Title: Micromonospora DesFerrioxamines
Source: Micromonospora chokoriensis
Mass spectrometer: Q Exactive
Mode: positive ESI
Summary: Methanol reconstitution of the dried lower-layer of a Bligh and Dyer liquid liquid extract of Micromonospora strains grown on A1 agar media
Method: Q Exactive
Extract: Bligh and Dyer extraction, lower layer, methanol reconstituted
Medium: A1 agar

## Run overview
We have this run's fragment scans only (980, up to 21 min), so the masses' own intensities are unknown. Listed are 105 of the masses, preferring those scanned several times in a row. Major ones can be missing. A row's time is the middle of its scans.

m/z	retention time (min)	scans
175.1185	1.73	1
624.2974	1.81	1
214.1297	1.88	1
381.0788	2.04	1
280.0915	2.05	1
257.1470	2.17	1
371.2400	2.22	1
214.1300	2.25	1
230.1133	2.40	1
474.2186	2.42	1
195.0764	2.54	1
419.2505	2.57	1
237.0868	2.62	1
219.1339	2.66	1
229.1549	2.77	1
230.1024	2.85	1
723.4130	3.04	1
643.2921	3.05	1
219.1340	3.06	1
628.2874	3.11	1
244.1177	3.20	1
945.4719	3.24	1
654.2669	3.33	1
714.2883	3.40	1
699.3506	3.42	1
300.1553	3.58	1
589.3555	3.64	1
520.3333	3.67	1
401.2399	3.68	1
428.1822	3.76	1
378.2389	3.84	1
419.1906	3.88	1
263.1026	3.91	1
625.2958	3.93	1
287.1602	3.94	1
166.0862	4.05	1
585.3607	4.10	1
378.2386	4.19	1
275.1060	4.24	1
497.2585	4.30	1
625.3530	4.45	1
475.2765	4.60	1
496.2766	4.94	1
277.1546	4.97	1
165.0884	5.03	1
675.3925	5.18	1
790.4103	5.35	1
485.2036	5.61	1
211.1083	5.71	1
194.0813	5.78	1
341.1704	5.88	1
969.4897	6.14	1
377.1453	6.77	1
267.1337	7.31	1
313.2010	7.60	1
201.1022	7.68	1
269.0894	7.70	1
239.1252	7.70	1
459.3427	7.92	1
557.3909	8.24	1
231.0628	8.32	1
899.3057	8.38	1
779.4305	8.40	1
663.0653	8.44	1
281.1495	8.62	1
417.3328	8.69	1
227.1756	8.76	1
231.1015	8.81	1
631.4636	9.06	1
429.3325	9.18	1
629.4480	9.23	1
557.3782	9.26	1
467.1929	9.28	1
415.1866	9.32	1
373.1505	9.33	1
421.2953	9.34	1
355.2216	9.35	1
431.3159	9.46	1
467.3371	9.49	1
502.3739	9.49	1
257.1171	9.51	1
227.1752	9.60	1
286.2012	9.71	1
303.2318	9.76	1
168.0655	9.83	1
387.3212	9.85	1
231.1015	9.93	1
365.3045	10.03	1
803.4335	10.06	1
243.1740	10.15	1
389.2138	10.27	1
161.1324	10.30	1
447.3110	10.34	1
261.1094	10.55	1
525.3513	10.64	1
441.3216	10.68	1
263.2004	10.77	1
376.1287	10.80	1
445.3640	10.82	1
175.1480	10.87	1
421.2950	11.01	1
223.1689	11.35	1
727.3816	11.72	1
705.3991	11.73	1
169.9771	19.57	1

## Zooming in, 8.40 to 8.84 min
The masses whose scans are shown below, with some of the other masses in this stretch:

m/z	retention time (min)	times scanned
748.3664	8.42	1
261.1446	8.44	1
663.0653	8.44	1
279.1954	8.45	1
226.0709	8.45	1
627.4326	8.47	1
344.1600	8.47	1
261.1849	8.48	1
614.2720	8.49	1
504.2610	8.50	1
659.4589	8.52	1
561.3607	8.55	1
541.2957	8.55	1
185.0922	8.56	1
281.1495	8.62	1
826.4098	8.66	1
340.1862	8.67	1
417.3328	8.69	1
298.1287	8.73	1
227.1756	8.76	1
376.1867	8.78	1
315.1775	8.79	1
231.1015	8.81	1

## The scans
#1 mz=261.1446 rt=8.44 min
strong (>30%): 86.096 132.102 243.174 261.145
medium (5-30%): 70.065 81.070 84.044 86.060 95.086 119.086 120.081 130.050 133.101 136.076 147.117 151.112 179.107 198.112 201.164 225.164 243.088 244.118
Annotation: [M+H]+ of C11H20N2O5; probably gamma-Glutamylleucine, CC(C)CC(NC(=O)CCC(N)C(=O)O)C(=O)O or a near isomer. Confidence 0.74. Likely class: Carboxylic acids and derivatives.
Peak formulas, by exact mass:
70.065: C4H8N+ (C7H13NO5 lost)
81.070: C6H9+ (C5H12N2O5 lost)
84.044: C4H6NO+ (C7H15NO4 lost)
86.060: C4H8NO+ (C7H13NO4 lost)
86.096: C5H12N+ (C6H9NO5 lost)
95.086: C7H11+ (C4H10N2O5 lost)
119.086: C9H11+
120.081: C8H10N+
130.050: C5H8NO3+ (C6H13NO2 lost)
132.102: C6H14NO2+ (C5H7NO3 lost)
133.101: C10H13+
136.076: C8H10NO+
151.112: C10H15O+ (CH6N2O4 lost)
198.112: C10H16NO3+ (CH5NO2 lost)
244.118: C11H18NO5+ (NH3 lost)
261.145: precursor
Structure candidates for C11H20N2O5 [M+H]+, most likely first:
gamma-Glutamylleucine, CC(C)CC(NC(=O)CCC(N)C(=O)O)C(=O)O 29%
gamma-Glu-Ile, CCC(C)C(NC(=O)CCC(N)C(=O)O)C(=O)O 19%
something else 52%

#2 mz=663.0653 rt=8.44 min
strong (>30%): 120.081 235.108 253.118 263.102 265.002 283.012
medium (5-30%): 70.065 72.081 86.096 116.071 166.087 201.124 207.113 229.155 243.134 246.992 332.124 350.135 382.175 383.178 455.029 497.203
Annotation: Small ions: 166.087 C9H12NO2+, 120.081 C8H10N+, 116.071 C5H10NO2+, 86.096 C5H12N+, 72.081 C4H10N+, 70.065 C4H8N+. Commonly read as 120.081 (phenylalanine immonium), 86.096 (leucine or isoleucine immonium), 70.065 (proline immonium), though other structures fit.

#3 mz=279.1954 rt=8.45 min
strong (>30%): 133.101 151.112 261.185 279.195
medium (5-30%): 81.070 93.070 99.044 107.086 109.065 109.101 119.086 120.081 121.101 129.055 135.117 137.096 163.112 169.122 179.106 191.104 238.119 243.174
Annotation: Precursor ion composition C17H27O3+; no structure assigned.
Peak formulas, by exact mass:
81.070: C6H9+ (C11H18O3 lost)
93.070: C7H9+ (C10H18O3 lost)
99.044: C5H7O2+ (C12H20O lost)
107.086: C8H11+ (C9H16O3 lost)
109.065: C7H9O+ (C10H18O2 lost)
109.101: C8H13+ (C9H14O3 lost)
119.086: C9H11+ (C8H16O3 lost)
121.101: C9H13+ (C8H14O3 lost)
129.055: C6H9O3+ (C11H18 lost)
133.101: C10H13+ (C7H14O3 lost)
135.117: C10H15+ (C7H12O3 lost)
137.096: C9H13O+ (C8H14O2 lost)
151.112: C10H15O+ (C7H12O2 lost)
163.112: C11H15O+ (C6H12O2 lost)
169.122: C10H17O2+ (C7H10O lost)
179.106: C11H15O2+ (C6H12O lost)
243.174: C17H23O+ (2 H2O lost)
261.185: C17H25O2+ (H2O lost)
279.195: precursor

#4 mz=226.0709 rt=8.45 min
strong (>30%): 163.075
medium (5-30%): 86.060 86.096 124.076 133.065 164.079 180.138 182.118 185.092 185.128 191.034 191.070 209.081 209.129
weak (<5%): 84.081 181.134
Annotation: Tentative composition C10H12NO5+.

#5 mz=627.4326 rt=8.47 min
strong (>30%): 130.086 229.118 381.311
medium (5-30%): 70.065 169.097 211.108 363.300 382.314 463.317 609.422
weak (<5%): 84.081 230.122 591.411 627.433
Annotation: Tentative composition C32H59N4O8+. Confidence 0.77.
Peak formulas, by exact mass:
70.065: C4H8N+
84.081: C5H10N+
130.086: C6H12NO2+
169.097: C8H13N2O2+
211.108: C10H15N2O3+
229.118: C10H17N2O4+
363.300: C22H39N2O2+
381.311: C22H41N2O3+
463.317: C26H43N2O5+ (C6H16N2O3 lost)
591.411: C32H55N4O6+ (2 H2O lost)
609.422: C32H57N4O7+ (H2O lost)
627.433: precursor

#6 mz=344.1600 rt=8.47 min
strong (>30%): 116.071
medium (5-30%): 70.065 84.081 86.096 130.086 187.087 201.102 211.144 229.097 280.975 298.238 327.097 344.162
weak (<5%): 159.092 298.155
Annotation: Ion C18H22N3O4+, likely [M+H]+ of C18H21N3O4; structure open. Confidence 0.91. Likely class: Carboxylic acids and derivatives.
Peak formulas, by exact mass:
70.065: C4H8N+
84.081: C5H10N+
86.096: C5H12N+
116.071: C5H10NO2+
130.086: C6H12NO2+
159.092: C10H11N2+ (C8H11NO4 lost)
187.087: C11H11N2O+ (C7H11NO3 lost)
201.102: C12H13N2O+ (C6H9NO3 lost)
229.097: C13H13N2O2+ (C5H9NO2 lost)
298.155: C17H20N3O2+ (CH2O2 lost)
344.162: precursor
Structure candidates for C18H21N3O4 [M+H]+, most likely first:
CC(=O)NC(Cc1c[nH]c2ccccc12)C(=O)N1CCCC1C(=O)O (in silico) 22%
something else 78%

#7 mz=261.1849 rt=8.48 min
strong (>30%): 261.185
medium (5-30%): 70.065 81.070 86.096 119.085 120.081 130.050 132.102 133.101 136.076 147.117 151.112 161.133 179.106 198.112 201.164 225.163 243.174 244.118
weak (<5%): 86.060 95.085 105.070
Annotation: Precursor loses H2O to 243.174, 2 H2O to 225.163, C2H4O2 to 201.164. Small ions: 161.133 C12H17+, 151.112 C10H15O+, 147.117 C11H15+, 133.101 C10H13+, 119.085 C9H11+, 105.070 C8H9+, 95.085 C7H11+, 86.096 C5H12N+, 81.070 C6H9+, 70.065 C4H8N+. Commonly read as 86.096 (leucine or isoleucine immonium), 70.065 (proline immonium), though other structures fit.

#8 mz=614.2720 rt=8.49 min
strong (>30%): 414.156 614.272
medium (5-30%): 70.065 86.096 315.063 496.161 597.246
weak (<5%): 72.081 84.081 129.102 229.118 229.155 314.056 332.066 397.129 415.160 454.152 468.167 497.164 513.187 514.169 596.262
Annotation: Precursor loses NH3 to 597.246, H2O to 596.262. Small ions: 129.102 C6H13N2O+, 86.096 C5H12N+, 84.081 C5H10N+, 72.081 C4H10N+, 70.065 C4H8N+. Commonly read as 86.096 (leucine or isoleucine immonium), 70.065 (proline immonium), though other structures fit. Ranked ion formulas (unconfirmed): C32H36N7O6+ 0.40.

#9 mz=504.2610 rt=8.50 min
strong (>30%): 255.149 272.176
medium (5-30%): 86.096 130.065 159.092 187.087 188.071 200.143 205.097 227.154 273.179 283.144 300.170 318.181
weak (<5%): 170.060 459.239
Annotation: [M+H]+ of C28H33N5O4; a weak lead is CC(C)CC(NC(=O)C(N)Cc1c[nH]c2ccccc12)C(=O)NC(Cc1c[nH]c2ccccc12)C(=O)O or something close to it. Confidence 0.52. Likely class: Polypeptides.
Peak formulas, by exact mass:
86.096: C5H12N+
130.065: C9H8N+
159.092: C10H11N2+
170.060: C11H8NO+
187.087: C11H11N2O+
188.071: C11H10NO2+
200.143: C14H18N+
205.097: C11H13N2O2+
227.154: C15H19N2+
255.149: C16H19N2O+
272.176: C16H22N3O+
283.144: C17H19N2O2+
300.170: C17H22N3O2+
318.181: C17H24N3O3+ (C11H10N2O lost)
459.239: C27H31N4O3+ (CH3NO lost)
Structure candidates for C28H33N5O4 [M+H]+, most likely first:
CC(C)CC(NC(=O)C(N)Cc1c[nH]c2ccccc12)C(=O)NC(Cc1c[nH]c2ccccc12)C(=O)O 6%
CCC(C)C(NC(=O)C(N)Cc1c[nH]c2ccccc12)C(=O)NC(Cc1c[nH]c2ccccc12)C(=O)O 5%
something else 89%

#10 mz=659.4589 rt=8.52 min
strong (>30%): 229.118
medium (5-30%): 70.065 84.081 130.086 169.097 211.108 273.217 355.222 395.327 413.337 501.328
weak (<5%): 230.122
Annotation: Ranked ion formulas (unconfirmed): C33H63N4O9+ 0.53. If C33H63N4O9+: peaks explained: 501.328 C24H45N4O7+, 413.337 C23H45N2O4+, 395.327 C23H43N2O3+, 355.222 C18H31N2O5+, 273.217 C14H29N2O3+, 229.118 C10H17N2O4+, 211.108 C10H15N2O3+, 169.097 C8H13N2O2+, 130.086 C6H12NO2+, 84.081 C5H10N+, 70.065 C4H8N+.

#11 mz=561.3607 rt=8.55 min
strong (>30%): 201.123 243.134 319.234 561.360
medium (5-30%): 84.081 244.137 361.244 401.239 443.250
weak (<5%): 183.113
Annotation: Level 2: deferoxamine | C25H48N6O8 | [M+H]+ | CC(=O)N(O)CCCCCNC(=O)CCC(=O)N(O)CCCCCNC(=O)CCC(=O)N(O)CCCCCN. Compound class: Organic acids and derivatives / Carboxylic acids and derivatives.
Peak formulas, by exact mass:
84.081: C5H10N+
183.113: C9H15N2O2+
201.123: C9H17N2O3+
243.134: C11H19N2O4+ (piece *C(=O)CCC(=O)NCCCCCN(O)C(C)=O)
319.234: C14H31N4O4+ (piece *N(O)CCCCCNC(=O)CCC(=O)N(O)CCCCCN)
361.244: C16H33N4O5+
401.239: C18H33N4O6+ (C7H16N2O2 lost)
443.250: C20H35N4O7+ (C5H14N2O lost)
561.360: precursor

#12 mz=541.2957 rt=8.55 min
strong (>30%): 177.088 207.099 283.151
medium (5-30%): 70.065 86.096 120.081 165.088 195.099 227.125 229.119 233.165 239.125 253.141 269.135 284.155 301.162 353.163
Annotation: Small ions: 120.081 C8H10N+, 86.096 C5H12N+, 70.065 C4H8N+. Commonly read as 86.096 (leucine or isoleucine immonium), though other structures fit.

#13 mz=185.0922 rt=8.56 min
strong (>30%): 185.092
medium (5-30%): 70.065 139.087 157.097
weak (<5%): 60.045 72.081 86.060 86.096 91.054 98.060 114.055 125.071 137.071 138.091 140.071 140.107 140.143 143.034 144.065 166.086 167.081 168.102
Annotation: Ion C8H13N2O3+, likely [M+H]+ of C8H12N2O3; structure open. Confidence 0.84.
Peak formulas, by exact mass:
60.045: C2H6NO+ (C6H7NO2 lost)
70.065: C4H8N+ (C4H5NO3 lost)
72.081: C4H10N+ (C4H3NO3 lost)
86.060: C4H8NO+ (C4H5NO2 lost)
86.096: C5H12N+ (C3HNO3 lost)
91.054: C7H7+ (CH6N2O3 lost)
98.060: C5H8NO+ (C3H5NO2 lost)
114.055: C5H8NO2+ (C3H5NO lost)
125.071: C6H9N2O+ (C2H4O2 lost)
137.071: C7H9N2O+ (CH4O2 lost)
139.087: C7H11N2O+ (CH2O2 lost)
140.071: C7H10NO2+ (CH3NO lost)
144.065: C6H10NO3+ (C2H3N lost)
157.097: C7H13N2O2+ (CO lost)
167.081: C8H11N2O2+ (H2O lost)
185.092: precursor
Structure candidates for C8H12N2O3 [M+H]+, most likely first:
O=C1NC(CO)C(=O)N2CCCC12 13%
O=C1C(CO)NC(=O)N2CCCC12 3%
something else 84%

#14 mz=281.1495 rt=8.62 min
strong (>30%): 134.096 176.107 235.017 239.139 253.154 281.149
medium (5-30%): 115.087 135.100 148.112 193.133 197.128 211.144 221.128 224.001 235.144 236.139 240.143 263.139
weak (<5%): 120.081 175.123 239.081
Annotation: The ion is C14H21N2O4+. Confidence 0.98. Likely class: Carboxylic acids and derivatives.
Peak formulas, by exact mass:
115.087: C5H11N2O+ (C9H10O3 lost)
120.081: C8H10N+ (C6H11NO4 lost)
134.096: C9H12N+ (C5H9NO4 lost)
148.112: C10H14N+ (C4H7NO4 lost)
175.123: C11H15N2+ (C3H6O4 lost)
176.107: C11H14NO+ (C3H7NO3 lost)
193.133: C11H17N2O+ (C3H4O3 lost)
197.128: C10H17N2O2+ (C4H4O2 lost)
211.144: C11H19N2O2+ (C3H2O2 lost)
221.128: C12H17N2O2+ (C2H4O2 lost)
235.144: C13H19N2O2+ (CH2O2 lost)
239.139: C12H19N2O3+ (C2H2O lost)
253.154: C13H21N2O3+ (CO lost)
263.139: C14H19N2O3+ (H2O lost)
281.149: precursor
Structure candidates for C14H20N2O4 [M+H]+, most likely first:
CC(=O)NC(CCCCn1c(C)ccc1C=O)C(=O)O (in silico) 14%
CC(=O)NC1C=CC(CCC(NC(C)=O)C(=O)O)C=C1 9%
CC(=O)NC(CCCCn1cccc1C(C)=O)C(=O)O (in silico) 4%
something else 73%

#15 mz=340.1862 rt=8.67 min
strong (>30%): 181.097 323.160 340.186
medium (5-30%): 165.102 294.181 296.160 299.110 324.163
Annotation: Ion C16H26N3O5+, likely [M+H]+ of C16H25N3O5; structure open. Confidence 0.72.
Peak formulas, by exact mass:
165.102: C9H13N2O+ (C7H13NO4 lost)
181.097: C9H13N2O2+ (C7H13NO3 lost)
294.181: C15H24N3O3+ (CH2O2 lost)
296.160: C14H22N3O4+ (C2H4O lost)
323.160: C16H23N2O5+ (NH3 lost)
340.186: precursor

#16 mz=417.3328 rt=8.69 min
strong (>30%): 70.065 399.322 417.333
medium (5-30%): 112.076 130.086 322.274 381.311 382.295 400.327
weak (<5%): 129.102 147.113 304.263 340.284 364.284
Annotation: Tentative composition C22H45N2O5+. Confidence 0.80.
Peak formulas, by exact mass:
70.065: C4H8N+
112.076: C6H10NO+
129.102: C6H13N2O+
130.086: C6H12NO2+
147.113: C6H15N2O2+
304.263: C20H34NO+
322.274: C20H36NO2+
340.284: C20H38NO3+ (C2H7NO2 lost)
364.284: C22H38NO3+ (2 H2O + NH3 lost)
381.311: C22H41N2O3+ (2 H2O lost)
382.295: C22H40NO4+ (H2O + NH3 lost)
399.322: C22H43N2O4+ (H2O lost)
417.333: precursor

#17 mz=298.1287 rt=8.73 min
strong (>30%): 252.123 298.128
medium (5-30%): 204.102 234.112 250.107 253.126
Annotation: Ion C14H20NO6+, likely [M+H]+ of C14H19NO6; structure open. Confidence 0.94. Likely class: Carboxylic acids and derivatives.
Peak formulas, by exact mass:
204.102: C12H14NO2+ (C2H6O4 lost)
234.112: C13H16NO3+ (CH2O2 + H2O lost)
250.107: C13H16NO4+ (CH4O2 lost)
252.123: C13H18NO4+ (CH2O2 lost)
298.128: precursor
Structure candidates for C14H19NO6 [M+H]+, most likely first:
O=C(O)CCCC(NCCc1ccc(O)c(O)c1)C(=O)O 31%
CC(C)C(NC(Cc1ccc(O)c(O)c1)C(=O)O)C(=O)O 18%
COc1cc(CCNC(CCC(=O)O)C(=O)O)ccc1O 5%
something else 46%

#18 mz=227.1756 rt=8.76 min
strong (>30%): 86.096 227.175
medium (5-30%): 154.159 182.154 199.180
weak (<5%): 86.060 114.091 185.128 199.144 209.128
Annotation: The ion is C12H23N2O2+. Confidence 1.00. Likely class: Carboxylic acids and derivatives.
Peak formulas, by exact mass:
86.060: C4H8NO+ (C8H15NO lost)
86.096: C5H12N+ (C7H11NO2 lost)
114.091: C6H12NO+ (C6H11NO lost)
154.159: C10H20N+ (C2H3NO2 lost)
182.154: C11H20NO+ (CH3NO lost)
185.128: C9H17N2O2+ (C3H6 lost)
199.144: C10H19N2O2+ (C2H4 lost)
199.180: C11H23N2O+ (CO lost)
227.175: precursor

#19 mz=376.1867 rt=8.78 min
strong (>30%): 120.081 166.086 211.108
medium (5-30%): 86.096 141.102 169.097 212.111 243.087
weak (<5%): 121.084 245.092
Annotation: Ion C19H26N3O5+, likely [M+H]+ of C19H25N3O5; structure open. Confidence 0.98. Likely class: Carboxylic acids and derivatives.
Peak formulas, by exact mass:
86.096: C5H12N+
120.081: C8H10N+
141.102: C7H13N2O+
166.086: C9H12NO2+
169.097: C8H13N2O2+
211.108: C10H15N2O3+ (C9H11NO2 lost)
245.092: C13H13N2O3+ (C6H13NO2 lost)
Structure candidates for C19H25N3O5 [M+H]+, most likely first:
CC(C)CC1NC(=O)C(CC(=O)NC(Cc2ccccc2)C(=O)O)NC1=O (in silico) 22%
something else 78%

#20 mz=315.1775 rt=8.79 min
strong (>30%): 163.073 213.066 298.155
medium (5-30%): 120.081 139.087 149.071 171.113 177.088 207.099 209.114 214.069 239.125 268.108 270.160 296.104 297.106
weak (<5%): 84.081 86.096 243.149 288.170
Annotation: Small ions: 171.113 C8H15N2O2+, 139.087 C7H11N2O+, 120.081 C8H10N+.

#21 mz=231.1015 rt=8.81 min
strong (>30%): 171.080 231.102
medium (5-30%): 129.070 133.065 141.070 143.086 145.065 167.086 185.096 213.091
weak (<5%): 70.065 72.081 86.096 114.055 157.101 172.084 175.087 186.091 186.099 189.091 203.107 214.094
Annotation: The ion is C14H15O3+. Confidence 1.00.
Peak formulas, by exact mass:
129.070: C10H9+ (C4H6O3 lost)
133.065: C9H9O+ (C5H6O2 lost)
141.070: C11H9+ (C3H6O3 lost)
143.086: C11H11+ (C3H4O3 lost)
145.065: C10H9O+ (C4H6O2 lost)
157.101: C12H13+ (C2H2O3 lost)
167.086: C13H11+ (CH2O2 + H2O lost)
171.080: C12H11O+ (C2H4O2 lost)
185.096: C13H13O+ (CH2O2 lost)
189.091: C12H13O2+ (C2H2O lost)
203.107: C13H15O2+ (CO lost)
213.091: C14H13O2+ (H2O lost)
231.102: precursor

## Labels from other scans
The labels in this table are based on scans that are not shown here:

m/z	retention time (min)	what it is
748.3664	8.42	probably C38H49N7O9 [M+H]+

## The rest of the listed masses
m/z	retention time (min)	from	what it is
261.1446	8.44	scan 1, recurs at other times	likely gamma-Glutamylleucine or an isomer, C11H20N2O5 [M+H]+ (perhaps background, or a peak's tail)
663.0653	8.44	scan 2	unknown
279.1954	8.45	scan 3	C17H27O3+
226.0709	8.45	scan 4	tentatively C10H12NO5+
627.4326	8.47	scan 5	tentatively C32H59N4O8+
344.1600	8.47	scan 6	probably C18H21N3O4 [M+H]+
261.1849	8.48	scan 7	unknown
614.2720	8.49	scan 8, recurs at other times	unknown (perhaps background, or a peak's tail)
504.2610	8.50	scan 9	tentatively CC(C)CC(NC(=O)C(N)Cc1c[nH]c2ccccc12)C(=O)NC(Cc1c[nH]c2ccccc12)C(=O)O or an isomer, C28H33N5O4 [M+H]+
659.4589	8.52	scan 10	unknown
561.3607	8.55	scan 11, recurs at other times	putatively deferoxamine, C25H48N6O8 [M+H]+ (perhaps background, or a peak's tail)
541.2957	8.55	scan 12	unknown
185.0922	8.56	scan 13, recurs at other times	probably C8H12N2O3 [M+H]+ (perhaps background, or a peak's tail)
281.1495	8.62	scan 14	C14H21N2O4+
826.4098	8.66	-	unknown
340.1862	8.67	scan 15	probably C16H25N3O5 [M+H]+
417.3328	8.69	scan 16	tentatively C22H45N2O5+
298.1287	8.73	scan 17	probably C14H19NO6 [M+H]+
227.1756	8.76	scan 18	C12H23N2O2+
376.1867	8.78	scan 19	probably C19H25N3O5 [M+H]+
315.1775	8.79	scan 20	unknown
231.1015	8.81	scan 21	C14H15O3+